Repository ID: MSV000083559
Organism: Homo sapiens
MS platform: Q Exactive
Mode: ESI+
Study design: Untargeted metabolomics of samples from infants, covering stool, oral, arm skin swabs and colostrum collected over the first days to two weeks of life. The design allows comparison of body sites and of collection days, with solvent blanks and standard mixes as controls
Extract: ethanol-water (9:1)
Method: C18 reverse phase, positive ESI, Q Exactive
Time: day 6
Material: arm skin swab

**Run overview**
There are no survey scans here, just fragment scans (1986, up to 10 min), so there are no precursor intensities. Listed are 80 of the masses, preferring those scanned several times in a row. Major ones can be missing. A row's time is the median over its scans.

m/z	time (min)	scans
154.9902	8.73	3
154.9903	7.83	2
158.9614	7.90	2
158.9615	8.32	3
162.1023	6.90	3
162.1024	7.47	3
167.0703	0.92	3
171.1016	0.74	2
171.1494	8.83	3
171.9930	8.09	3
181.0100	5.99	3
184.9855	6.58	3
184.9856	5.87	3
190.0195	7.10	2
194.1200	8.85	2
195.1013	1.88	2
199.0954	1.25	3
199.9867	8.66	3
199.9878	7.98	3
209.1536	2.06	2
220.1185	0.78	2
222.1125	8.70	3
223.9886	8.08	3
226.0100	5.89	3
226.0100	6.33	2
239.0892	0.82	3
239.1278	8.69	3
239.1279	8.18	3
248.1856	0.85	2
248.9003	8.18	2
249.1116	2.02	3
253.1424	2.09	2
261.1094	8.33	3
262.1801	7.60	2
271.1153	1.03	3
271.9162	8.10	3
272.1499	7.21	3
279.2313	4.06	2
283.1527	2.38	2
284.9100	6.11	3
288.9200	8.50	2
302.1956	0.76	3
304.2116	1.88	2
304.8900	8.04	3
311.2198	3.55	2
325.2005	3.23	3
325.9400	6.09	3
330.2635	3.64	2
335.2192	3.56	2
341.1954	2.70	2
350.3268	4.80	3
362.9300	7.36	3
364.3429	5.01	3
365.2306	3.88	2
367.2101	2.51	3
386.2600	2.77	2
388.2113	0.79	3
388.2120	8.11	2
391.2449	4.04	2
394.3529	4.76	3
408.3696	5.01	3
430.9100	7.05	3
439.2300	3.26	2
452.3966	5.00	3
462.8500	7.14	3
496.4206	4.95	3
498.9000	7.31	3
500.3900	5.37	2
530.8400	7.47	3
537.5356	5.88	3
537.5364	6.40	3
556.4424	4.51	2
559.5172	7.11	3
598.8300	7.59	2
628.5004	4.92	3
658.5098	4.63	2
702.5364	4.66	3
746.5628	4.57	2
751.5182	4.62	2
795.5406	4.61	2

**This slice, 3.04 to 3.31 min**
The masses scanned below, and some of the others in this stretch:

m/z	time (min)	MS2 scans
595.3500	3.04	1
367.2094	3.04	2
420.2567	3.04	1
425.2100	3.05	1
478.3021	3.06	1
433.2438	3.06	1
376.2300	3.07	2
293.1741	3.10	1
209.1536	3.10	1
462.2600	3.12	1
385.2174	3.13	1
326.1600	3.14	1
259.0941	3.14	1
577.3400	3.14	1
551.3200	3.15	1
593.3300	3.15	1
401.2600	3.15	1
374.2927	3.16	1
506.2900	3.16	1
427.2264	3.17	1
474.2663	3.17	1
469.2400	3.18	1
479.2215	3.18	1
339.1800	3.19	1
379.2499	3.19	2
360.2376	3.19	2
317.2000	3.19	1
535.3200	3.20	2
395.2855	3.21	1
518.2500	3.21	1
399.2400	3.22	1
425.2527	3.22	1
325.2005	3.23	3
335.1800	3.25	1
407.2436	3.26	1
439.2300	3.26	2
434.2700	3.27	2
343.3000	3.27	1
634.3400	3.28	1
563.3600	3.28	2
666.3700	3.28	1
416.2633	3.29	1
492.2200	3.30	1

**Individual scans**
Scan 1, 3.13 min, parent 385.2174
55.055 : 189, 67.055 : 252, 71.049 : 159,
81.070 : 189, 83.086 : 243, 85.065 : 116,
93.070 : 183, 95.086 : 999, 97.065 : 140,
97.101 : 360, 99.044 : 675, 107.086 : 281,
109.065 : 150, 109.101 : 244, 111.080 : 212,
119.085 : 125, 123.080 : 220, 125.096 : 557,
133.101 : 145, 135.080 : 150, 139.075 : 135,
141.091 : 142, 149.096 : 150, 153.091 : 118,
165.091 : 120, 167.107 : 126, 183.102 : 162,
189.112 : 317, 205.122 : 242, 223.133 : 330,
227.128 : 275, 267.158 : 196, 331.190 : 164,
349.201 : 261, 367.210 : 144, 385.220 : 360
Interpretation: Ion formula probably C18H34NaO7+. This ion alone may not settle the call. Confidence 0.56.
Fragment ions:
  55.055 C4H7+
  67.055 C5H7+
  71.049 C4H7O+
  81.070 C6H9+
  83.086 C6H11+
  85.065 C5H9O+
  93.070 C7H9+
  95.086 C7H11+
  97.065 C6H9O+
  97.101 C7H13+
  99.044 C5H7O2+
  107.086 C8H11+
  109.065 C7H9O+
  109.101 C8H13+
  111.080 C7H11O+
  119.085 C9H11+
  133.101 C10H13+
  135.080 C9H11O+
  139.075 C8H11O2+
  141.091 C8H13O2+
  149.096 C10H13O+
  153.091 C9H13O2+
  165.091 C10H13O2+
  167.107 C10H15O2+
  183.102 C10H15O3+
  189.112 C9H17O4+
  205.122 C13H17O2+
  227.128 C12H19O4+
  367.210 C18H32NaO6+ loss of H2O
  385.220 C18H34NaO7+ precursor

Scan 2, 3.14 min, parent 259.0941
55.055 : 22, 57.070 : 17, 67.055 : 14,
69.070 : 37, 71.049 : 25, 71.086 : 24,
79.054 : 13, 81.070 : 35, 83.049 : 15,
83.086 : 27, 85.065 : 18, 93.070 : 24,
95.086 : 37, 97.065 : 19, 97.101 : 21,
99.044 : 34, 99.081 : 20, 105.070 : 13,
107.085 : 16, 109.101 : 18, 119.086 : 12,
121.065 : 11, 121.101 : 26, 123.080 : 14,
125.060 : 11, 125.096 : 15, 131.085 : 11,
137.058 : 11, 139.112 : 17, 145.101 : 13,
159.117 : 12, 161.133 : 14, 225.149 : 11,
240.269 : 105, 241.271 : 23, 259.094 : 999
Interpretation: Likely formula C13H16O4 ([M+Na]+, ion C13H16NaO4+). Confidence 0.83.
Fragment ions:
  55.055 C4H7+
  57.070 C4H9+
  67.055 C5H7+
  69.070 C5H9+
  71.049 C4H7O+
  71.086 C5H11+
  79.054 C6H7+
  81.070 C6H9+
  83.049 C5H7O+
  83.086 C6H11+
  85.065 C5H9O+
  93.070 C7H9+
  95.086 C7H11+
  97.065 C6H9O+
  97.101 C7H13+
  99.044 C5H7O2+
  99.081 C6H11O+
  105.070 C8H9+
  107.085 C8H11+
  109.101 C8H13+
  119.086 C9H11+
  121.065 C8H9O+
  121.101 C9H13+
  125.060 C7H9O2+
  131.085 C10H11+
  137.058 C6H10NaO2+
  139.112 C9H15O+
  145.101 C11H13+
  259.094 C13H16NaO4+ precursor

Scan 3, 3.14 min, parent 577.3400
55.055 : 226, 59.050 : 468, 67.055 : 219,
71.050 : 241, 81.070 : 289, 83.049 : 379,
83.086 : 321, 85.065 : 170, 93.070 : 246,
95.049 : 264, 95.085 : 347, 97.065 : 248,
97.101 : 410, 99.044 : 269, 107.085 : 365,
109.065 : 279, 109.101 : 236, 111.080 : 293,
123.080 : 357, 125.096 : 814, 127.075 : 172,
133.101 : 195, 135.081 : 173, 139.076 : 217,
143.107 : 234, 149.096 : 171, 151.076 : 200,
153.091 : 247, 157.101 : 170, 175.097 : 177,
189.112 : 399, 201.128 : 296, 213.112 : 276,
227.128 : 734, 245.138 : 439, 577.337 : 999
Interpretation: Composition C32H49O9+; not identified further. This scan alone may not settle the call. Confidence 0.92.
Fragment ions:
  55.055 C4H7+
  59.050 C3H7O+
  67.055 C5H7+
  71.050 C4H7O+
  81.070 C6H9+
  83.049 C5H7O+
  83.086 C6H11+
  85.065 C5H9O+
  93.070 C7H9+
  95.049 C6H7O+
  95.085 C7H11+
  97.065 C6H9O+
  97.101 C7H13+
  99.044 C5H7O2+
  107.085 C8H11+
  109.065 C7H9O+
  109.101 C8H13+
  111.080 C7H11O+
  127.075 C7H11O2+
  133.101 C10H13+
  135.081 C9H11O+
  139.076 C8H11O2+
  143.107 C8H15O2+
  149.096 C10H13O+
  151.076 C9H11O2+
  153.091 C9H13O2+
  157.101 C12H13+
  175.097 C8H15O4+
  189.112 C9H17O4+
  201.128 C14H17O+
  213.112 C11H17O4+
  227.128 C12H19O4+
  245.138 C12H21O5+
  577.337 C32H49O9+ precursor

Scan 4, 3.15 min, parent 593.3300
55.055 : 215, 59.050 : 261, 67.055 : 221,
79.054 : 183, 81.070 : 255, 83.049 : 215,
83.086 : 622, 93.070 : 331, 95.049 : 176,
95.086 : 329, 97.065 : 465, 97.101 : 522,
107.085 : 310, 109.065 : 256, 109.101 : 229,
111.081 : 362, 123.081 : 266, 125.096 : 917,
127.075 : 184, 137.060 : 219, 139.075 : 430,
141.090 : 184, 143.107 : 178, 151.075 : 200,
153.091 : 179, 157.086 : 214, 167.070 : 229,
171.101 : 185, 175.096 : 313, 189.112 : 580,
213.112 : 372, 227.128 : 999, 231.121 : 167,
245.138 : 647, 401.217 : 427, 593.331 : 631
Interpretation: Likely formula C30H50O10 ([M+Na]+, ion C30H50NaO10+). This ion alone may not settle the call. Confidence 0.76.
Fragment ions:
  55.055 C4H7+
  59.050 C3H7O+
  67.055 C5H7+
  79.054 C6H7+
  81.070 C6H9+
  83.049 C5H7O+
  83.086 C6H11+
  93.070 C7H9+
  95.049 C6H7O+
  95.086 C7H11+
  97.065 C6H9O+
  97.101 C7H13+
  107.085 C8H11+
  109.065 C7H9O+
  109.101 C8H13+
  111.081 C7H11O+
  127.075 C7H11O2+
  137.060 C8H9O2+
  139.075 C8H11O2+
  141.090 C8H13O2+
  143.107 C8H15O2+
  151.075 C9H11O2+
  153.091 C9H13O2+
  157.086 C8H13O3+
  167.070 C9H11O3+
  171.101 C9H15O3+
  175.096 C8H15O4+
  189.112 C9H17O4+
  213.112 C11H17O4+
  227.128 C12H19O4+
  231.121 C9H20NaO5+
  245.138 C12H21O5+
  593.331 C30H50NaO10+ precursor

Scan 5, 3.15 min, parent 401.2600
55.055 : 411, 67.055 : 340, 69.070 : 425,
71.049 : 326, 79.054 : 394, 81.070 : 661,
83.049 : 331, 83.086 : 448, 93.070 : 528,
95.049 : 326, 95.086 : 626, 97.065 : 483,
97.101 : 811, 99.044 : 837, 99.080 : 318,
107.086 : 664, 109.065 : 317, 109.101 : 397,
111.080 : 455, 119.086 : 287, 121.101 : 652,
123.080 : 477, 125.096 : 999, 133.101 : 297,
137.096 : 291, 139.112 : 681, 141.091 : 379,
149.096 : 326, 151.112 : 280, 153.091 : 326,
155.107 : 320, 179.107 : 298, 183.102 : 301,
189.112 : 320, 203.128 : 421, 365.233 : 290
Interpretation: By mass alone: 133.101 C10H13+, 121.101 C9H13+, 119.086 C9H11+, 109.101 C8H13+, 107.086 C8H11+, 97.101 C7H13+, 95.086 C7H11+, 93.070 C7H9+, 83.086 C6H11+, 81.070 C6H9+, 79.054 C6H7+, 69.070 C5H9+, 67.055 C5H7+, 55.055 C4H7+.

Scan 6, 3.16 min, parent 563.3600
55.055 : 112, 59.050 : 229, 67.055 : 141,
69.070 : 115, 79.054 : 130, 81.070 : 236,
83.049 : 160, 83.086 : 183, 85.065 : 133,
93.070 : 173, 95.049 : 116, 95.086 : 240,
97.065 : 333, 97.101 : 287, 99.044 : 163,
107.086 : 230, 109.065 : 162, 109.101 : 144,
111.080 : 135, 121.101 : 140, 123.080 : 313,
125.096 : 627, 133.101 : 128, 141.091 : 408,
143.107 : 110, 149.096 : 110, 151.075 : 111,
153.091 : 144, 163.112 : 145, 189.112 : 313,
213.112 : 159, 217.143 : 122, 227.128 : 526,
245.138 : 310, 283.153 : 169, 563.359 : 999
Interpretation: By mass alone: 133.101 C10H13+, 121.101 C9H13+, 109.101 C8H13+, 107.086 C8H11+, 97.101 C7H13+, 95.086 C7H11+, 93.070 C7H9+, 83.086 C6H11+, 81.070 C6H9+, 79.054 C6H7+, 69.070 C5H9+, 67.055 C5H7+, 59.050 C3H7O+, 55.055 C4H7+. Tentative formulas, best first: C32H51O8+ 0.20.

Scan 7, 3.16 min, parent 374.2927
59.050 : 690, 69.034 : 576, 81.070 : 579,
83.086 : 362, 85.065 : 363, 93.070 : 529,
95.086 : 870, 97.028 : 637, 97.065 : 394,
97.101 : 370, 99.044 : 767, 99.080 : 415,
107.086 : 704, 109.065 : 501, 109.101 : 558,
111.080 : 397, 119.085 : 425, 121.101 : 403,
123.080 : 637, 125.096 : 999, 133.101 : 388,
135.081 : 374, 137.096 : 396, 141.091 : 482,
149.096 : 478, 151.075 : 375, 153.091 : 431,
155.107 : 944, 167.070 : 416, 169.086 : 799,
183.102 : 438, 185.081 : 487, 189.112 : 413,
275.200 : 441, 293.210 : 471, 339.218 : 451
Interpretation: Ion formula probably C20H40NO5+. Confidence 0.56.
Fragment ions:
  59.050 C3H7O+
  69.034 C4H5O+
  81.070 C6H9+
  83.086 C6H11+
  85.065 C5H9O+
  93.070 C7H9+
  95.086 C7H11+
  97.028 C5H5O2+
  97.065 C6H9O+
  97.101 C7H13+
  99.044 C5H7O2+
  99.080 C6H11O+
  107.086 C8H11+
  109.065 C7H9O+
  109.101 C8H13+
  111.080 C7H11O+
  119.085 C9H11+
  121.101 C9H13+
  133.101 C10H13+
  135.081 C9H11O+
  137.096 C9H13O+
  141.091 C8H13O2+
  149.096 C10H13O+
  151.075 C9H11O2+
  153.091 C9H13O2+
  155.107 C9H15O2+
  167.070 C9H11O3+
  169.086 C9H13O3+
  183.102 C10H15O3+
  185.081 C9H13O4+
  189.112 C9H17O4+
  275.200 C18H27O2+
  293.210 C18H29O3+

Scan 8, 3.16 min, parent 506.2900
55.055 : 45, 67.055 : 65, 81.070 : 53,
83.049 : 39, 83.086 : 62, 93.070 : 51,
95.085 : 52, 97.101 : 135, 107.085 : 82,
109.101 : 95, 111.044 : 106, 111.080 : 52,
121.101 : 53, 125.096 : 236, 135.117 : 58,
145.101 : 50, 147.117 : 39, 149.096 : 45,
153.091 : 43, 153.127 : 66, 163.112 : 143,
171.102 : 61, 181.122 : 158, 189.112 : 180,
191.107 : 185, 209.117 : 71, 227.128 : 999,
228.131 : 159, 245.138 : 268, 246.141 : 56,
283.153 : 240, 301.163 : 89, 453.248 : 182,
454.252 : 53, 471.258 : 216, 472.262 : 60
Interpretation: By mass alone: 135.117 C10H15+, 121.101 C9H13+, 109.101 C8H13+, 107.085 C8H11+, 97.101 C7H13+, 95.085 C7H11+, 93.070 C7H9+, 83.086 C6H11+, 81.070 C6H9+, 67.055 C5H7+.

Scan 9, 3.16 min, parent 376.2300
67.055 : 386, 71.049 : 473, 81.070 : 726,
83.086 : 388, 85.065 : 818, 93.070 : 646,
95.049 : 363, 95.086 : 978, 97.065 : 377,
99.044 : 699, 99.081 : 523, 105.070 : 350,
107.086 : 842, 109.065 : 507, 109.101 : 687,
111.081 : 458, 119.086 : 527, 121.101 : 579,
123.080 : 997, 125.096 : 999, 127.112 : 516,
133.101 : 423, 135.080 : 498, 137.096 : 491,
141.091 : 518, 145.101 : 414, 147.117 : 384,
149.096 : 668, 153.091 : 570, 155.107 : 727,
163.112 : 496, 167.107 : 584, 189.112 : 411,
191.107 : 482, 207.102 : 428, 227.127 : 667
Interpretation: Ion formula probably C18H34NO7+. This ion alone may not settle the call. Confidence 0.65.
Fragment ions:
  67.055 C5H7+
  71.049 C4H7O+
  81.070 C6H9+
  83.086 C6H11+
  85.065 C5H9O+
  93.070 C7H9+
  95.049 C6H7O+
  95.086 C7H11+
  97.065 C6H9O+
  99.044 C5H7O2+
  99.081 C6H11O+
  105.070 C8H9+
  107.086 C8H11+
  109.065 C7H9O+
  109.101 C8H13+
  111.081 C7H11O+
  119.086 C9H11+
  121.101 C9H13+
  127.112 C8H15O+
  133.101 C10H13+
  135.080 C9H11O+
  137.096 C9H13O+
  141.091 C8H13O2+
  145.101 C11H13+
  147.117 C11H15+
  149.096 C10H13O+
  153.091 C9H13O2+
  155.107 C9H15O2+
  163.112 C11H15O+
  167.107 C10H15O2+
  189.112 C9H17O4+
  191.107 C12H15O2+
  227.127 C12H19O4+

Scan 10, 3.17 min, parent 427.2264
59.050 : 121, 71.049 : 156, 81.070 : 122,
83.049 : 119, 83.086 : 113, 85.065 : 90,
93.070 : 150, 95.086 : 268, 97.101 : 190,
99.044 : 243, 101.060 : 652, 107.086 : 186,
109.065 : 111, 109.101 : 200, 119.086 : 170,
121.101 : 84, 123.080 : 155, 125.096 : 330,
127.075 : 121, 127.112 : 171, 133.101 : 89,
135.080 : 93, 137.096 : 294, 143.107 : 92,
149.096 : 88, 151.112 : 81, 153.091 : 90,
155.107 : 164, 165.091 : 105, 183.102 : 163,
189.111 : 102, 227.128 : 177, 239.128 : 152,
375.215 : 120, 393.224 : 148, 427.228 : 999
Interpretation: By mass alone: 133.101 C10H13+, 121.101 C9H13+, 119.086 C9H11+, 109.101 C8H13+, 107.086 C8H11+, 97.101 C7H13+, 95.086 C7H11+, 93.070 C7H9+, 83.086 C6H11+, 81.070 C6H9+, 59.050 C3H7O+. Tentative formulas, best first: C21H35N2O5S+ 0.18.

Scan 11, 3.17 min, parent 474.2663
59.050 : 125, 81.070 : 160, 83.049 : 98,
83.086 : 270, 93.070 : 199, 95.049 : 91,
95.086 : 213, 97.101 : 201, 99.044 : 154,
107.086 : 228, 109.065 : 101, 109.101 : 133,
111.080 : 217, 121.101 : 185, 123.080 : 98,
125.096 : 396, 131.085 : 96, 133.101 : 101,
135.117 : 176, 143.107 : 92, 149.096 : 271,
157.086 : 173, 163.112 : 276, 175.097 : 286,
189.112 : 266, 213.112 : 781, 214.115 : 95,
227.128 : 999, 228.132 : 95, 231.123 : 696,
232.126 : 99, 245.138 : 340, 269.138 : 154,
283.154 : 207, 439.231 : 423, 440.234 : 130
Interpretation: Precursor loses H2O + NH3 to 439.231. By mass alone: 135.117 C10H15+, 133.101 C10H13+, 131.085 C10H11+, 121.101 C9H13+, 109.101 C8H13+, 107.086 C8H11+, 97.101 C7H13+, 95.086 C7H11+, 93.070 C7H9+, 83.086 C6H11+, 81.070 C6H9+, 59.050 C3H7O+. Tentative formulas, best first: C23H40NO9+ 0.15.

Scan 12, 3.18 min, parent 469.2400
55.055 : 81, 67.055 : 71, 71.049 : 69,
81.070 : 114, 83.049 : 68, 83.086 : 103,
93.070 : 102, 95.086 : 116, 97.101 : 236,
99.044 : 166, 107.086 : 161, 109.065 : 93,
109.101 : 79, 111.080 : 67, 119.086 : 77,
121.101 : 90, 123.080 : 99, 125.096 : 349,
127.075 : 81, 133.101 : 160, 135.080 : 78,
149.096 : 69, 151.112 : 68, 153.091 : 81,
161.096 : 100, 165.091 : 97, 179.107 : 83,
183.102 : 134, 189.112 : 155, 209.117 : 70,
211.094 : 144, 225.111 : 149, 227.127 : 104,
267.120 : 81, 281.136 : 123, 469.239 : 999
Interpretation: Ion formula probably C22H38NaO9+. Confidence 0.65.
Fragment ions:
  55.055 C4H7+
  67.055 C5H7+
  71.049 C4H7O+
  81.070 C6H9+
  83.049 C5H7O+
  83.086 C6H11+
  93.070 C7H9+
  95.086 C7H11+
  97.101 C7H13+
  99.044 C5H7O2+
  107.086 C8H11+
  109.065 C7H9O+
  109.101 C8H13+
  111.080 C7H11O+
  119.086 C9H11+
  121.101 C9H13+
  127.075 C7H11O2+
  133.101 C10H13+
  135.080 C9H11O+
  149.096 C10H13O+
  151.112 C10H15O+
  153.091 C9H13O2+
  161.096 C11H13O+
  165.091 C10H13O2+
  179.107 C11H15O2+
  183.102 C10H15O3+
  189.112 C9H17O4+
  209.117 C12H17O3+
  211.094 C9H16NaO4+
  227.127 C12H19O4+
  267.120 C12H20NaO5+
  281.136 C13H22NaO5+
  469.239 C22H38NaO9+ precursor

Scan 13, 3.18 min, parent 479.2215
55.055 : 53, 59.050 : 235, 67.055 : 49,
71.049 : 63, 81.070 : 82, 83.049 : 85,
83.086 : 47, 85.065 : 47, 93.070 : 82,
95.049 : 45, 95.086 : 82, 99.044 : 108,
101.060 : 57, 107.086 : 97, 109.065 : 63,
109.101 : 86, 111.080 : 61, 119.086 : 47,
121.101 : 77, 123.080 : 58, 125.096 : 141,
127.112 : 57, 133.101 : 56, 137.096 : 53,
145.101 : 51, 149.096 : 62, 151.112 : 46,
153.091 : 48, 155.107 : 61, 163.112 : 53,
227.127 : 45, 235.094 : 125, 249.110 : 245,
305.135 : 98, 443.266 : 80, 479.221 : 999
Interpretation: By mass alone: 145.101 C11H13+, 133.101 C10H13+, 121.101 C9H13+, 119.086 C9H11+, 109.101 C8H13+, 107.086 C8H11+, 95.086 C7H11+, 93.070 C7H9+, 83.086 C6H11+, 81.070 C6H9+, 67.055 C5H7+, 59.050 C3H7O+, 55.055 C4H7+. Tentative formulas, best first: C20H35N2O11+ 0.12.

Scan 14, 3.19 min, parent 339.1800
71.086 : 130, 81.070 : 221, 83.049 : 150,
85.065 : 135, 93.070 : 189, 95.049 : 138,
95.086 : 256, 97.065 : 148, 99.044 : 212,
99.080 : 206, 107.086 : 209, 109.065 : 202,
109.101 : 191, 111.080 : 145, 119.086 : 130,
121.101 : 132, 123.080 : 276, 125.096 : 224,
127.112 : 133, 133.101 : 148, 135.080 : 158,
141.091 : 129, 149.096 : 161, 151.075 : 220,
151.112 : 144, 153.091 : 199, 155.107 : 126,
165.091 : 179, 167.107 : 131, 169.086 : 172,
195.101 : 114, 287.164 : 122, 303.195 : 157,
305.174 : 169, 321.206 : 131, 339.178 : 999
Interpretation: Ion formula probably C16H28NaO6+. This ion alone may not settle the call. Confidence 0.72.
Fragment ions:
  71.086 C5H11+
  81.070 C6H9+
  83.049 C5H7O+
  85.065 C5H9O+
  93.070 C7H9+
  95.049 C6H7O+
  95.086 C7H11+
  97.065 C6H9O+
  99.044 C5H7O2+
  99.080 C6H11O+
  107.086 C8H11+
  109.065 C7H9O+
  109.101 C8H13+
  111.080 C7H11O+
  119.086 C9H11+
  121.101 C9H13+
  127.112 C8H15O+
  133.101 C10H13+
  135.080 C9H11O+
  141.091 C8H13O2+
  149.096 C10H13O+
  151.075 C9H11O2+
  151.112 C10H15O+
  153.091 C9H13O2+
  155.107 C9H15O2+
  165.091 C10H13O2+
  167.107 C10H15O2+
  169.086 C9H13O3+
  195.101 C11H15O3+
  339.178 C16H28NaO6+ precursor

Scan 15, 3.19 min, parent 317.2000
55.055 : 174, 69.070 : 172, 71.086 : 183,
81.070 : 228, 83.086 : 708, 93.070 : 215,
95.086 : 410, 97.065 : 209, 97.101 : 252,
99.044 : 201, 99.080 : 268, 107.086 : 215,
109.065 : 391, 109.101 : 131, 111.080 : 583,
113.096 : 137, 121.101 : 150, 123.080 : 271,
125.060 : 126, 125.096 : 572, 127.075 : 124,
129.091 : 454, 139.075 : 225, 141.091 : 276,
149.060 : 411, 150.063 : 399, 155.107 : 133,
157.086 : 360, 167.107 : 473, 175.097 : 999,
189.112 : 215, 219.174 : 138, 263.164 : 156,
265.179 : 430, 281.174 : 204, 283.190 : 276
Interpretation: By mass alone: 121.101 C9H13+, 109.101 C8H13+, 107.086 C8H11+, 97.101 C7H13+, 95.086 C7H11+, 93.070 C7H9+, 83.086 C6H11+, 81.070 C6H9+, 71.086 C5H11+, 69.070 C5H9+, 55.055 C4H7+.

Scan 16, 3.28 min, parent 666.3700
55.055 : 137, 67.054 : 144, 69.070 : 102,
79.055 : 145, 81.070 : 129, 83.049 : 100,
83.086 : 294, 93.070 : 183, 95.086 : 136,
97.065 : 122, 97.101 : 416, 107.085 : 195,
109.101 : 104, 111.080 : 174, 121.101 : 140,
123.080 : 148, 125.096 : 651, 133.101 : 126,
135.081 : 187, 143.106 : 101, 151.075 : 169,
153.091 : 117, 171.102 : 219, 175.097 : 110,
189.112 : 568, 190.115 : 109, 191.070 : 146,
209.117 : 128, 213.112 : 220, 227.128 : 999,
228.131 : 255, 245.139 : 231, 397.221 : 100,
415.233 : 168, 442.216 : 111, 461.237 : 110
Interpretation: Ion formula probably C31H56NO14+. Confidence 0.79.
Fragment ions:
  55.055 C4H7+
  67.054 C5H7+
  69.070 C5H9+
  79.055 C6H7+
  81.070 C6H9+
  83.049 C5H7O+
  83.086 C6H11+
  93.070 C7H9+
  95.086 C7H11+
  97.065 C6H9O+
  97.101 C7H13+
  107.085 C8H11+
  109.101 C8H13+
  111.080 C7H11O+
  121.101 C9H13+
  133.101 C10H13+
  135.081 C9H11O+
  143.106 C8H15O2+
  151.075 C9H11O2+
  153.091 C9H13O2+
  171.102 C9H15O3+
  175.097 C8H15O4+
  189.112 C9H17O4+
  191.070 C11H11O3+
  209.117 C12H17O3+
  213.112 C11H17O4+
  227.128 C12H19O4+
  245.139 C12H21O5+
  397.221 C21H33O7+
  415.233 C21H35O8+
  461.237 C22H37O10+

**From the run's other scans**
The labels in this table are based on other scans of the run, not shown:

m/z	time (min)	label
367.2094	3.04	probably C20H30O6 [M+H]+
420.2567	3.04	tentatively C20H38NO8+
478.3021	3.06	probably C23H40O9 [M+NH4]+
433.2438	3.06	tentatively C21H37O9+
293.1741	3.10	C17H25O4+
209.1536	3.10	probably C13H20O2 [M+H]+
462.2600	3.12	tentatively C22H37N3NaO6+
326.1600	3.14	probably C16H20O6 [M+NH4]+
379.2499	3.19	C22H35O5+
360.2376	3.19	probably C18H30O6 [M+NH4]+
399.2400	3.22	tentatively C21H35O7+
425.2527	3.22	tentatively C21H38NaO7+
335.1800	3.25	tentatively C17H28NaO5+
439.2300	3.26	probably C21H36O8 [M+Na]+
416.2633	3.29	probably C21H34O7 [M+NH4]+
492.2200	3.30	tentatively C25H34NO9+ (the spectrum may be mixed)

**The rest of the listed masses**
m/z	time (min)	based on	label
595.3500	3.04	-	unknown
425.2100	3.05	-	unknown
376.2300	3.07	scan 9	tentatively C18H34NO7+
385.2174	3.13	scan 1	tentatively C18H34NaO7+
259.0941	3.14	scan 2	probably C13H16O4 [M+Na]+
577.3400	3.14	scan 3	probably C32H49O9+
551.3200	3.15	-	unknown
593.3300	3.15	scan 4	probably C30H50O10 [M+Na]+
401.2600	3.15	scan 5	unknown
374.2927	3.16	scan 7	tentatively C20H40NO5+
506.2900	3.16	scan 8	unknown
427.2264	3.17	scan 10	unknown
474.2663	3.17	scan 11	unknown
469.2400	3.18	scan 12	tentatively C22H38NaO9+
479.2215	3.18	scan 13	unknown
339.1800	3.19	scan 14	tentatively C16H28NaO6+
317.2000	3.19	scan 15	unknown
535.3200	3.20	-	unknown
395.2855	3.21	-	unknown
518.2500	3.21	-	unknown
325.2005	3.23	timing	probably [M+H-H2O]+ of the molecule that gives 360.2376 (C18H30O6)
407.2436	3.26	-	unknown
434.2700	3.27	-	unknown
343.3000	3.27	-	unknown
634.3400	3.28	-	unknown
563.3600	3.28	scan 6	unknown
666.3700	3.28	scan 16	tentatively C31H56NO14+

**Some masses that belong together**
- At 3.19 min, 2 masses probably come from one molecule, C18H30O6: 360.2376 [M+NH4]+ and 325.2005 [M+H-H2O]+.